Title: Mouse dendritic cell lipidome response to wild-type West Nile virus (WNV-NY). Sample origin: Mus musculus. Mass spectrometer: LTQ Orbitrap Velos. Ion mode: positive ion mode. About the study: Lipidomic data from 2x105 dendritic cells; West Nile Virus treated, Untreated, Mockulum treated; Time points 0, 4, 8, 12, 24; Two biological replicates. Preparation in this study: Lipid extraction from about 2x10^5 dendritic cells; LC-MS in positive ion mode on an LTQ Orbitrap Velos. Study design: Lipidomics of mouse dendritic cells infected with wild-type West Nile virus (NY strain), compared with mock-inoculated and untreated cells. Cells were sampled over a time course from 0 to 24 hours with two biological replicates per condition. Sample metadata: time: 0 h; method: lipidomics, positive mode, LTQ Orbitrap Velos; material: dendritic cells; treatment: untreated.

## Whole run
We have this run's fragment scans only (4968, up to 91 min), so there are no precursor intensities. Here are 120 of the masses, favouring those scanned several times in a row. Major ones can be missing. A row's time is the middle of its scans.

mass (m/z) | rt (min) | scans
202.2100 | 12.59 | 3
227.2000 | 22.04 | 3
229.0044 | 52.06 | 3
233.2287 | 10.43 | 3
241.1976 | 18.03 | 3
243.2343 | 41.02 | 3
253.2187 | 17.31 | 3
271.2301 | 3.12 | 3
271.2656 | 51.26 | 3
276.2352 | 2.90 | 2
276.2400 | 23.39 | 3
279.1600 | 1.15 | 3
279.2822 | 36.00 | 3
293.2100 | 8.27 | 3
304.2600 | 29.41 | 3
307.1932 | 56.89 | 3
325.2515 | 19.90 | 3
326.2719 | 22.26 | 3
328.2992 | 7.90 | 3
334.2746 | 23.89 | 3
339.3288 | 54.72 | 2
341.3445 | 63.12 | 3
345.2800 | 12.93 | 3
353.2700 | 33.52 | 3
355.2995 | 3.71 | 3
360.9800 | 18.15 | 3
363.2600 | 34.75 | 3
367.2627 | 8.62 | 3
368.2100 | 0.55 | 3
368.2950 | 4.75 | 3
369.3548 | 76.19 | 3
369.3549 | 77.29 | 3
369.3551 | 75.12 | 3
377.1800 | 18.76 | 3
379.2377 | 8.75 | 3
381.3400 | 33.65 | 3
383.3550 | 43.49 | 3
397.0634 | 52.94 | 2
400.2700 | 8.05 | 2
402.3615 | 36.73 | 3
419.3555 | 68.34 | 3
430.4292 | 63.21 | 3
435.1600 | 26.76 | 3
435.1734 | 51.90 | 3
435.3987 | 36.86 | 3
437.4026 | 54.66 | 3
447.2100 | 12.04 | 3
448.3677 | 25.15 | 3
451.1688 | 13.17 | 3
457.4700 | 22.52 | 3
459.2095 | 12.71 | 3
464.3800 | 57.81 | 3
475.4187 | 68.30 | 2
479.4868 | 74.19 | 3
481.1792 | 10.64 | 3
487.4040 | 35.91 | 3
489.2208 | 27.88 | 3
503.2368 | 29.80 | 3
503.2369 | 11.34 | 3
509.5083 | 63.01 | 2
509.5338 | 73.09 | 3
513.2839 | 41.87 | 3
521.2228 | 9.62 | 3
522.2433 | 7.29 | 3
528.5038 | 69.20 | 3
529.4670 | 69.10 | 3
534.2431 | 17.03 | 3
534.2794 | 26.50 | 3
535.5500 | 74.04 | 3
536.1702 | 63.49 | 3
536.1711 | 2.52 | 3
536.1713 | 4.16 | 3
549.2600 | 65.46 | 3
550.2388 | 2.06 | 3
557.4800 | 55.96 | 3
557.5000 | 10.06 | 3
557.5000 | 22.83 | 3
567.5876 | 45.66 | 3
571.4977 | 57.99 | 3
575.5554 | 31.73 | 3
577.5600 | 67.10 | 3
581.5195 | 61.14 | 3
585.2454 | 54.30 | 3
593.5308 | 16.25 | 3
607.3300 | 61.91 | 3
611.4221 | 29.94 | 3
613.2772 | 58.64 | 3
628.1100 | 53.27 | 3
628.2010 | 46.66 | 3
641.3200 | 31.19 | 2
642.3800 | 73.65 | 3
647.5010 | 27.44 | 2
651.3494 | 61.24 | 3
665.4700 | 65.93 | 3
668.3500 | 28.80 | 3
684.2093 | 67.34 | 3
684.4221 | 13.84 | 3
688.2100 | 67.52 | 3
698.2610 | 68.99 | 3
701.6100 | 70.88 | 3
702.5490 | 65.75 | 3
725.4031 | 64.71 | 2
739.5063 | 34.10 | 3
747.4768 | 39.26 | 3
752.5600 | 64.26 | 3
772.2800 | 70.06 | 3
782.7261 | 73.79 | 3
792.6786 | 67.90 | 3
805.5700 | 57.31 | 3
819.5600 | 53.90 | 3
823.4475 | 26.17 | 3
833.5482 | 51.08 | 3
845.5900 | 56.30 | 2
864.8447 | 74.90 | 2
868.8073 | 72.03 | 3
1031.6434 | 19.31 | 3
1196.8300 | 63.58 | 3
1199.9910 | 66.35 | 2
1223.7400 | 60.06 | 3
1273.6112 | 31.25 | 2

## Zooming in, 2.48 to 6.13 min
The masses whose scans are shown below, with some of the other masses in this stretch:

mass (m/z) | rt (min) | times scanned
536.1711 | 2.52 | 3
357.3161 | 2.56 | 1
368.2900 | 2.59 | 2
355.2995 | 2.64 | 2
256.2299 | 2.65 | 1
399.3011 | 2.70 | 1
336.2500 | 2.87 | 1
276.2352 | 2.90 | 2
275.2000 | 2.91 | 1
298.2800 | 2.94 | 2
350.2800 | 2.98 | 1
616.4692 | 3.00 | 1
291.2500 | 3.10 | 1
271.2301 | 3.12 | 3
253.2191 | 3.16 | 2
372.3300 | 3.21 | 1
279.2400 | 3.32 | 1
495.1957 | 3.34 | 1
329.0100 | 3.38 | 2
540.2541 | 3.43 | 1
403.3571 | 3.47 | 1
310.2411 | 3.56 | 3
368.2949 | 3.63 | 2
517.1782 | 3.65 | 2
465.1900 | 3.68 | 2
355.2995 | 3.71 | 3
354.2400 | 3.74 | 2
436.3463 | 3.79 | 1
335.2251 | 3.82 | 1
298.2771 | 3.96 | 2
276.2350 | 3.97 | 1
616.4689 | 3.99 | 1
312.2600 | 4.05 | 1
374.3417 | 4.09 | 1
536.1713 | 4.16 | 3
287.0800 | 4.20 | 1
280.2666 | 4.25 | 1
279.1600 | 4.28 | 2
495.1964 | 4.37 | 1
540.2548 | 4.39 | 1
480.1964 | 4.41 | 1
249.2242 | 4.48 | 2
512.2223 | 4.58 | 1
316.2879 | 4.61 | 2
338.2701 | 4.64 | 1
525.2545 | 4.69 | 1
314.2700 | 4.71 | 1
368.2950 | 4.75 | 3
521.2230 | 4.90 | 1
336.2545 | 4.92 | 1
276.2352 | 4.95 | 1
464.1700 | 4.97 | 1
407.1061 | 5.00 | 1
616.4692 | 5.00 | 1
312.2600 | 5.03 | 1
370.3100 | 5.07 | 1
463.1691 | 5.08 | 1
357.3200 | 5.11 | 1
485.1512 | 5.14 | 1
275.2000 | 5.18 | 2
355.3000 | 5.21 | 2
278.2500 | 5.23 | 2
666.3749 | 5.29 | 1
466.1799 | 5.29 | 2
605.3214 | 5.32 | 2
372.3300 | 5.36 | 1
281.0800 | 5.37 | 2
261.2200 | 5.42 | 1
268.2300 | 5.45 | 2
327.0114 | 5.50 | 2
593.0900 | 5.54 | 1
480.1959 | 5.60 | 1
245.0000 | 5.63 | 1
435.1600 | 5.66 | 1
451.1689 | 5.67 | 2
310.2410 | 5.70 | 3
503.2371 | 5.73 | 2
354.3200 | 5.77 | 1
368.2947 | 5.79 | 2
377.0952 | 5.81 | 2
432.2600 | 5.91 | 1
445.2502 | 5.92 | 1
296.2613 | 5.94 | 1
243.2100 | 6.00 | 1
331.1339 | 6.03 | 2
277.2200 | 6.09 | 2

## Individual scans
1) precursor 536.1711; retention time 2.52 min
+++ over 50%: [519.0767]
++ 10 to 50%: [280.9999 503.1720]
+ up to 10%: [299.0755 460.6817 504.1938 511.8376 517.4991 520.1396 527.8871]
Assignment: Likely siloxane background ion. This scan alone may not settle the call.

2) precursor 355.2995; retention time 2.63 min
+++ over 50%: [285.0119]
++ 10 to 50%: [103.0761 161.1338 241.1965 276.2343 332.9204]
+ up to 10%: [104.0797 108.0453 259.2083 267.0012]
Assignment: Likely siloxane background ion.

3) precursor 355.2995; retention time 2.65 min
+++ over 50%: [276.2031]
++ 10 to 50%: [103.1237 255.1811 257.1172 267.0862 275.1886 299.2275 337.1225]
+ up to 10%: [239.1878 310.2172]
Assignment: Likely siloxane background ion. This scan alone may not settle the call.

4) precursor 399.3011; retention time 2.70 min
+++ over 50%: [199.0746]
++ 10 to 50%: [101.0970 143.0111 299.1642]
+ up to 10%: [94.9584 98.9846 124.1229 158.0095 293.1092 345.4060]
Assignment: Low-mass fragments fit 101.0970 C6H13O+. Candidate ion formulas, none certain: C18H44N2O5P+ 0.29.

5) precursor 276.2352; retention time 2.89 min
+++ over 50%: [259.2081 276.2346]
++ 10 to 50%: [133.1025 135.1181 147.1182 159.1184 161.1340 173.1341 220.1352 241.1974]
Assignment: Ion formula probably C18H30NO+.
Assigned peaks: m/z 276.2346 precursor; m/z 259.2081 C18H27O+ (loss of NH3); m/z 241.1974 C18H25+ (loss of H2O + NH3); m/z 173.1341 C13H17+; m/z 161.1340 C12H17+; m/z 159.1184 C12H15+; m/z 147.1182 C11H15+; m/z 135.1181 C10H15+; m/z 133.1025 C10H13+

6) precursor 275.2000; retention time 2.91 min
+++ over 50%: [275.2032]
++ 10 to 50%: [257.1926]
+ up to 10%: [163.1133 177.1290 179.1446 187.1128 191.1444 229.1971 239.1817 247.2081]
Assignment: Ion formula probably C18H27O2+.
Assigned peaks: m/z 275.2032 precursor; m/z 257.1926 C18H25O+ (loss of H2O); m/z 247.2081 C17H27O+ (loss of CO); m/z 239.1817 C18H23+ (loss of 2 H2O); m/z 229.1971 C17H25+ (loss of CH2O2); m/z 191.1444 C13H19O+ (loss of C5H8O); m/z 187.1128 C13H15O+ (loss of C5H12O); m/z 179.1446 C12H19O+ (loss of C6H8O); m/z 177.1290 C12H17O+ (loss of C6H10O); m/z 163.1133 C11H15O+
Possible structures for C18H26O2 [M+H]+ (probability): Nandrolone, CC12CCC3C4CCC(=O)C=C4CCC3C1CCC2O (0.07); CC12CCC3C4=CC(=O)CCC4CCC3C1CCC2O (0.07); other (0.86)

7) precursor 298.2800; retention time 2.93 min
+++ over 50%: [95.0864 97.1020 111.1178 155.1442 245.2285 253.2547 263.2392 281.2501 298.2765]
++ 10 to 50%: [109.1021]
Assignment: Low-mass fragments fit 97.1020 C7H13+, 95.0864 C7H11+.

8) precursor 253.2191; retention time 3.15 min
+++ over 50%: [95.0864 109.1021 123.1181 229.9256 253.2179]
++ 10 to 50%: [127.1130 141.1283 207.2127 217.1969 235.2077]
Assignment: Ion formula probably C16H29O2+.
Assigned peaks: m/z 253.2179 precursor; m/z 235.2077 C16H27O+ (loss of H2O); m/z 217.1969 C16H25+ (loss of 2 H2O); m/z 207.2127 C15H27+ (loss of CH2O2); m/z 141.1283 C9H17O+; m/z 127.1130 C8H15O+; m/z 123.1181 C9H15+; m/z 109.1021 C8H13+; m/z 95.0864 C7H11+

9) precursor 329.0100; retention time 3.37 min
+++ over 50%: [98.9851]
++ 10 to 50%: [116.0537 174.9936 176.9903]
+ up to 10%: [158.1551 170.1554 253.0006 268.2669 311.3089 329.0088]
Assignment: Likely inorganic or metal-containing ion. This scan alone may not settle the call.

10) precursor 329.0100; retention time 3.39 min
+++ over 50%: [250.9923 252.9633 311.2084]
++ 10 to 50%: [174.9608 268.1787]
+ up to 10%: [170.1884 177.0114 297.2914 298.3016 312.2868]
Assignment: Likely inorganic or metal-containing ion. This scan alone may not settle the call.

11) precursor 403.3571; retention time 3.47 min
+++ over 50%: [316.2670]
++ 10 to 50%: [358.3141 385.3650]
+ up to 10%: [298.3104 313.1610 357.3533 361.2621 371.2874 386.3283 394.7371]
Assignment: Candidate ion formulas, none certain: C22H47N2O4+ 0.08.

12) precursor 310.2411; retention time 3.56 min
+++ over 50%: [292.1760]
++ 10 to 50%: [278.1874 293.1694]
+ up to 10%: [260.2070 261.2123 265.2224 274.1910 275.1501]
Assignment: Ion formula C18H32NO3+; adduct and structure open. This scan alone may not settle the call. Some main peaks are unassigned, so the spectrum may be mixed.

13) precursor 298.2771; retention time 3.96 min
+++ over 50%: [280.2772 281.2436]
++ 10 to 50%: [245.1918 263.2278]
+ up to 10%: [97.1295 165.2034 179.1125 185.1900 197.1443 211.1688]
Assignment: Ion formula C18H36NO2+; adduct and structure open. This scan alone may not settle the call. Some main peaks are unassigned, so the spectrum may be mixed.

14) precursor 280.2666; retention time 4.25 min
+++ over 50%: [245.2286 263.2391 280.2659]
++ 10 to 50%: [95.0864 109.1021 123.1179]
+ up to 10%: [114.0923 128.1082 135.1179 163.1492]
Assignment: Probably FA 18:2 amide, C18H33NO, as [M+H]+.
Assigned peaks: m/z 280.2659 precursor; m/z 263.2391 C18H31O+ (loss of NH3); m/z 245.2286 C18H29+ (loss of H2O + NH3); m/z 163.1492 C12H19+; m/z 135.1179 C10H15+; m/z 128.1082 C7H14NO+; m/z 123.1179 C9H15+; m/z 114.0923 C6H12NO+; m/z 109.1021 C8H13+; m/z 95.0864 C7H11+

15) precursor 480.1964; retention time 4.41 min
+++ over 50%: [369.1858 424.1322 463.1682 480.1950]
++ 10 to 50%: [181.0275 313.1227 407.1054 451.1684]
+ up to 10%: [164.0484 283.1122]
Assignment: Mass differences fit NH3 to 463.1682, C4H8 to 424.1322. Candidate ion formulas, none certain: C24H31N3NaO4S+ 0.39.

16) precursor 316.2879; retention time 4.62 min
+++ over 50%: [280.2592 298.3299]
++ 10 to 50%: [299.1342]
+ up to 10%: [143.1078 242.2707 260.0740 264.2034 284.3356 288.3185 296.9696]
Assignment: Ion formula probably C18H38NO3+. Some main peaks are unassigned, so the spectrum may be mixed.

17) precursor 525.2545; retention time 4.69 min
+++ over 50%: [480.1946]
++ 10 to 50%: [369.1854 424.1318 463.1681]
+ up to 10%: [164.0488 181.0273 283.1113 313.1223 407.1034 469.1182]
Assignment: Mass differences fit C2H7N to 480.1946. Candidate ion formulas, none certain: C31H33N4O4+ 0.09.

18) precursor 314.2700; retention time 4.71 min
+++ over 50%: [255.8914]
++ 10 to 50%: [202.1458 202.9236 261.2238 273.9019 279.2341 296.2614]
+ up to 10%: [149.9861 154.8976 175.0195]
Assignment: Ion formula probably C18H36NO3+.

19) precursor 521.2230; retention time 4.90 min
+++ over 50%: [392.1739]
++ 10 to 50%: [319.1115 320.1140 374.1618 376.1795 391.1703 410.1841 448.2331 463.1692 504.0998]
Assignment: Not annotated.

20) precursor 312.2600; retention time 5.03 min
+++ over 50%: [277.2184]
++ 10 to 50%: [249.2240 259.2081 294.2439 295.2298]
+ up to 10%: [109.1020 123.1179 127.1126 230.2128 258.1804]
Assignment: Low-mass fragments fit 109.1020 C8H13+.

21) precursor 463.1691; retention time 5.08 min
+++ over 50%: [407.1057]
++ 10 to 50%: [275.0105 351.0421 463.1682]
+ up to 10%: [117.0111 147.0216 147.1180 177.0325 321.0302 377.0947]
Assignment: Mass differences fit C4H8 to 407.1057. Candidate ion formulas, none certain: C20H33O8P2+ 0.32.

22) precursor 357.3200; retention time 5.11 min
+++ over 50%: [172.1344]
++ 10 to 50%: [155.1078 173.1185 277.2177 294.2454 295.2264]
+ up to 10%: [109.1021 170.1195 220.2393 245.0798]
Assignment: Low-mass fragments fit 155.1078 C9H15O2+, 109.1021 C8H13+.

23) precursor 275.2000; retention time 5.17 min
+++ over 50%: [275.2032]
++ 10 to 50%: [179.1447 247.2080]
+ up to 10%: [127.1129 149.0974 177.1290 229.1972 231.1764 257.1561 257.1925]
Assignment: Ion formula probably C18H27O2+.
Assigned peaks: m/z 275.2032 precursor; m/z 257.1925 C18H25O+ (loss of H2O); m/z 247.2080 C17H27O+ (loss of CO); m/z 231.1764 C16H23O+ (loss of C2H4O); m/z 229.1972 C17H25+ (loss of CH2O2); m/z 179.1447 C12H19O+ (loss of C6H8O); m/z 177.1290 C12H17O+ (loss of C6H10O); m/z 149.0974 C10H13O+; m/z 127.1129 C8H15O+

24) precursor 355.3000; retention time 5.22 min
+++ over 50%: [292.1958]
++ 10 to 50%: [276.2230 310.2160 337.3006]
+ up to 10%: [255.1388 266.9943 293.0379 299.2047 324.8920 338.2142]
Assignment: Likely siloxane background ion. This scan alone may not settle the call.

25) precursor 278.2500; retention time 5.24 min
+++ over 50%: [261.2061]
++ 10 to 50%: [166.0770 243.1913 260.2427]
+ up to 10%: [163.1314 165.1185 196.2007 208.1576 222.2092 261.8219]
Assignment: Ion formula C18H32NO+; adduct and structure open. This scan alone may not settle the call.

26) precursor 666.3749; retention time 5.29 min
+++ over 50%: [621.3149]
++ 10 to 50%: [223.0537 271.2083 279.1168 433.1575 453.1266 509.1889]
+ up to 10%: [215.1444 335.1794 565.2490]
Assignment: Mass differences fit C2H7N to 621.3149.

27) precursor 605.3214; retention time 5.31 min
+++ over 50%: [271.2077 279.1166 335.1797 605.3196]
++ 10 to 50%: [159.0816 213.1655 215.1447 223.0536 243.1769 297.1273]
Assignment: Neutral formula C33H50O6P2 ([M+H]+); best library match Bis (2,4-di-tert-butylphenyl) pentaerythritol diphosphite, SMILES CC(C)(C)c1ccc(OP2OCC3(CO2)COP(Oc2ccc(C(C)(C)C)cc2C(C)(C)C)OC3)c(C(C)(C)C)c1.
Assigned peaks: m/z 605.3196 precursor; m/z 335.1797 C19H28O3P+; m/z 279.1166 C15H20O3P+; m/z 271.2077 C19H27O+; m/z 243.1769 C17H23O+; m/z 223.0536 C11H12O3P+; m/z 215.1447 C15H19O+; m/z 213.1655 C16H21+; m/z 159.0816 C11H11O+

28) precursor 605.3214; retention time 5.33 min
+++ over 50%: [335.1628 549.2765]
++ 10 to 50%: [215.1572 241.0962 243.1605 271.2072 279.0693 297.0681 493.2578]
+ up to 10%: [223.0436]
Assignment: Ion formula C33H51O6P2+; adduct and structure open. This scan alone may not settle the call.

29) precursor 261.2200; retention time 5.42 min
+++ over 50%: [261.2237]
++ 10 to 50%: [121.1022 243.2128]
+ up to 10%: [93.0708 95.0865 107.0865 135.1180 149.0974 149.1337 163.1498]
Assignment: Low-mass fragments fit 95.0865 C7H11+.

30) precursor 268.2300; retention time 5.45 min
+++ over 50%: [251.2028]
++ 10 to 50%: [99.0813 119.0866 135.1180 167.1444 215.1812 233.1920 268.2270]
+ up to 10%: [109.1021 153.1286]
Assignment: Ion formula C16H30NO2+; adduct and structure open.
Assigned peaks: m/z 268.2270 precursor; m/z 251.2028 C16H27O2+ (loss of NH3); m/z 233.1920 C16H25O+ (loss of H2O + NH3); m/z 215.1812 C16H23+ (loss of 2 H2O + NH3); m/z 167.1444 C11H19O+; m/z 153.1286 C10H17O+; m/z 135.1180 C10H15+; m/z 119.0866 C9H11+; m/z 109.1021 C8H13+; m/z 99.0813 C6H11O+

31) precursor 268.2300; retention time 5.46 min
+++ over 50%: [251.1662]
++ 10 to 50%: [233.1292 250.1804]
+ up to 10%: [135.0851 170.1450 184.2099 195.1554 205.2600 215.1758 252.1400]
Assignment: Ion formula C16H30NO2+; adduct and structure open. This scan alone may not settle the call. Some main peaks are unassigned, so the spectrum may be mixed.

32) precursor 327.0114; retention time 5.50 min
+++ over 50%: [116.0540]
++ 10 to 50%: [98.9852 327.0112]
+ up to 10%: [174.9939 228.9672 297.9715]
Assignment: Ion formula C9H19Cl3O4P+; adduct and structure open. This scan alone may not settle the call. Some main peaks are unassigned, so the spectrum may be mixed.

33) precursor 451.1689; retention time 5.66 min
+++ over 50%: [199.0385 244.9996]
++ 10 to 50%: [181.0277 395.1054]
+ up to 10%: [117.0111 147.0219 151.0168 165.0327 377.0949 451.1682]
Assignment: Ion formula probably C19H33O8P2+.
Assigned peaks: m/z 451.1682 precursor; m/z 395.1054 C15H25O8P2+ (loss of C4H8); m/z 377.0949 C15H23O7P2+ (loss of C4H10O); m/z 244.9996 C5H11O7P2+; m/z 181.0277 C5H10O5P+; m/z 165.0327 C5H10O4P+; m/z 147.0219 C5H8O3P+

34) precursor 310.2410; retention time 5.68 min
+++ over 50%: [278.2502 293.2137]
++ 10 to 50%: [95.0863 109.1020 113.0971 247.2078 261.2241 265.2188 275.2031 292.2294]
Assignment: Ion formula C18H32NO3+; adduct and structure open.
Assigned peaks: m/z 293.2137 C18H29O3+ (loss of NH3); m/z 292.2294 C18H30NO2+ (loss of H2O); m/z 275.2031 C18H27O2+ (loss of H2O + NH3); m/z 265.2188 C17H29O2+ (loss of CH3NO); m/z 247.2078 C17H27O+ (loss of CH5NO2); m/z 113.0971 C7H13O+; m/z 109.1020 C8H13+; m/z 95.0863 C7H11+

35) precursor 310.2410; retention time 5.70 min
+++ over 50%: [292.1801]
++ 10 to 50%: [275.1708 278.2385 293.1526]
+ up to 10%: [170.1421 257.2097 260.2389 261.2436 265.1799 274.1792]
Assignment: Ion formula C18H32NO3+; adduct and structure open. This scan alone may not settle the call. Some main peaks are unassigned, so the spectrum may be mixed.

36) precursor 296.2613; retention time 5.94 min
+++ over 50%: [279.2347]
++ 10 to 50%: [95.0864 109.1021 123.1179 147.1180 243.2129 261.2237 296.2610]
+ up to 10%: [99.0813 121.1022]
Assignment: Ion formula C18H34NO2+; adduct and structure open.
Assigned peaks: m/z 296.2610 precursor; m/z 279.2347 C18H31O2+ (loss of NH3); m/z 261.2237 C18H29O+ (loss of H2O + NH3); m/z 243.2129 C18H27+ (loss of 2 H2O + NH3); m/z 147.1180 C11H15+; m/z 123.1179 C9H15+; m/z 121.1022 C9H13+; m/z 109.1021 C8H13+; m/z 99.0813 C6H11O+; m/z 95.0864 C7H11+

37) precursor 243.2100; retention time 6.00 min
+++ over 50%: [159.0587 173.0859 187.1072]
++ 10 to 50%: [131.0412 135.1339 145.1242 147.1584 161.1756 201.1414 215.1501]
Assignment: Low-mass fragments fit 145.1242 C8H17O2+.

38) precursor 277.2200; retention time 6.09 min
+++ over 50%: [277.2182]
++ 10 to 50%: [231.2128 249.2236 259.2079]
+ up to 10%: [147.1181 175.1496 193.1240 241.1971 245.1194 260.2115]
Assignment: Ion formula probably C18H29O2+.
Assigned peaks: m/z 277.2182 precursor; m/z 259.2079 C18H27O+ (loss of H2O); m/z 249.2236 C17H29O+ (loss of CO); m/z 241.1971 C18H25+ (loss of 2 H2O); m/z 231.2128 C17H27+ (loss of CH2O2); m/z 193.1240 C12H17O2+ (loss of C6H12); m/z 175.1496 C13H19+; m/z 147.1181 C11H15+

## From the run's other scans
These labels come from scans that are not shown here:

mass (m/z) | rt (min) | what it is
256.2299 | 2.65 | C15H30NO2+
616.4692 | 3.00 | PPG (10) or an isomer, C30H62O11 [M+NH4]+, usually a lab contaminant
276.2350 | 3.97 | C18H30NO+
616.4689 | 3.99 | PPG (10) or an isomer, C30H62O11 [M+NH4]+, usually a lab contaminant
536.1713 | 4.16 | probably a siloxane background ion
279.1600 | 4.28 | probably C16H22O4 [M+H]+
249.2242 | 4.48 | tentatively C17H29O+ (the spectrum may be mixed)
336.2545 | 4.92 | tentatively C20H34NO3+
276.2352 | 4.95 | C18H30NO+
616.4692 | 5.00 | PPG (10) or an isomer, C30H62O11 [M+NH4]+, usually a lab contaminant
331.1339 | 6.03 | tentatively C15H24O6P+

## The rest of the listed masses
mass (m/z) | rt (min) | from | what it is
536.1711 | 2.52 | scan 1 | probably a siloxane background ion
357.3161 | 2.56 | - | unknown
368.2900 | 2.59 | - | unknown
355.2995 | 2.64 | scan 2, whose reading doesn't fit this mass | unknown
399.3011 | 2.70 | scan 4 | unknown
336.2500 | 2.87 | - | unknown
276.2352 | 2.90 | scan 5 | tentatively C18H30NO+
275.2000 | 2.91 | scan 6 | tentatively C18H27O2+
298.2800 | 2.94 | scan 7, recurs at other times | unknown (perhaps background, or a peak's tail)
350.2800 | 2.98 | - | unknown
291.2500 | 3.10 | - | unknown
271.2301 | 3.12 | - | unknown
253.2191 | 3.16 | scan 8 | tentatively C16H29O2+
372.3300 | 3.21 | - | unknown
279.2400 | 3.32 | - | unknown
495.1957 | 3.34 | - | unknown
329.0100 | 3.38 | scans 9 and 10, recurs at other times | probably an inorganic or metal-containing ion (perhaps background, or a peak's tail)
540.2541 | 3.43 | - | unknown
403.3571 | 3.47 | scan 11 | unknown
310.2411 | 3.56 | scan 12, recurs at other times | probably C18H32NO3+ (the spectrum may be mixed) (perhaps background, or a peak's tail)
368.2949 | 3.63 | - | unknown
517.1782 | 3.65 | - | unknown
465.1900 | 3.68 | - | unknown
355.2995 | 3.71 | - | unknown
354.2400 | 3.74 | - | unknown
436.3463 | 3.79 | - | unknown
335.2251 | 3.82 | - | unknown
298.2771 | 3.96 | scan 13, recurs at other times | probably C18H36NO2+ (the spectrum may be mixed) (perhaps background, or a peak's tail)
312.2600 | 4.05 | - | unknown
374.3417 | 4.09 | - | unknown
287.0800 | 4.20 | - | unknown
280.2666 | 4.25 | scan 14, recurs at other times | likely FA 18:2 amide, C18H33NO [M+H]+ (perhaps background, or a peak's tail)
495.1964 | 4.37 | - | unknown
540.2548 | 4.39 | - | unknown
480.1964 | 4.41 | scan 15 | unknown
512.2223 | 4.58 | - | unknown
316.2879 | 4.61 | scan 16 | tentatively C18H38NO3+ (the spectrum may be mixed)
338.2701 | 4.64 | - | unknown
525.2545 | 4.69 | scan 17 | unknown
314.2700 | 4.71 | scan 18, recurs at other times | tentatively C18H36NO3+ (perhaps background, or a peak's tail)
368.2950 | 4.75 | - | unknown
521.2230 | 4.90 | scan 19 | unknown
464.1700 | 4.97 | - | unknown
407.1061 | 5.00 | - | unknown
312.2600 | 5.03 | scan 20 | unknown
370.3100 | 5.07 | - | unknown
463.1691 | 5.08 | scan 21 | unknown
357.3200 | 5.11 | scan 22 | unknown
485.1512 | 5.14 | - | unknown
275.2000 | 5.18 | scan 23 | tentatively C18H27O2+
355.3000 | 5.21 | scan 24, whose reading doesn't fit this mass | unknown
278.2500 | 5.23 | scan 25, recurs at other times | probably C18H32NO+ (perhaps background, or a peak's tail)
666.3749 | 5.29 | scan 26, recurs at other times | unknown (perhaps background, or a peak's tail)
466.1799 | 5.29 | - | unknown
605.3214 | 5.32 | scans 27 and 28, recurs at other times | putatively Bis (2,4-di-tert-butylphenyl) pentaerythritol diphosphite, C33H50O6P2 [M+H]+, usually a lab contaminant (perhaps background, or a peak's tail)
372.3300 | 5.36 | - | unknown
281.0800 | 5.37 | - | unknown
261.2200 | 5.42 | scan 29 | unknown
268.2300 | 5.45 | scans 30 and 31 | C16H30NO2+
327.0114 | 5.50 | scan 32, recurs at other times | probably C9H19Cl3O4P+ (the spectrum may be mixed) (perhaps background, or a peak's tail)
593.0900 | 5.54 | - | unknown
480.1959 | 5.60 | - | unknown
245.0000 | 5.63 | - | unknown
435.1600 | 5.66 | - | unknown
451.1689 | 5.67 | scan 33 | tentatively C19H33O8P2+
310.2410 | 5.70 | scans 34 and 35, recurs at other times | C18H32NO3+ (perhaps background, or a peak's tail)
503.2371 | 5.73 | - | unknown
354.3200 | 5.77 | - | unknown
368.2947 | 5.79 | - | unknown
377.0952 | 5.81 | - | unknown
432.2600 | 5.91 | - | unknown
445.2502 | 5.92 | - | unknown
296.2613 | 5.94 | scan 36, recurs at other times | C18H34NO2+ (perhaps background, or a peak's tail)
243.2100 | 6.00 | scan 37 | unknown
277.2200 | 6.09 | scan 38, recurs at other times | tentatively C18H29O2+ (perhaps background, or a peak's tail)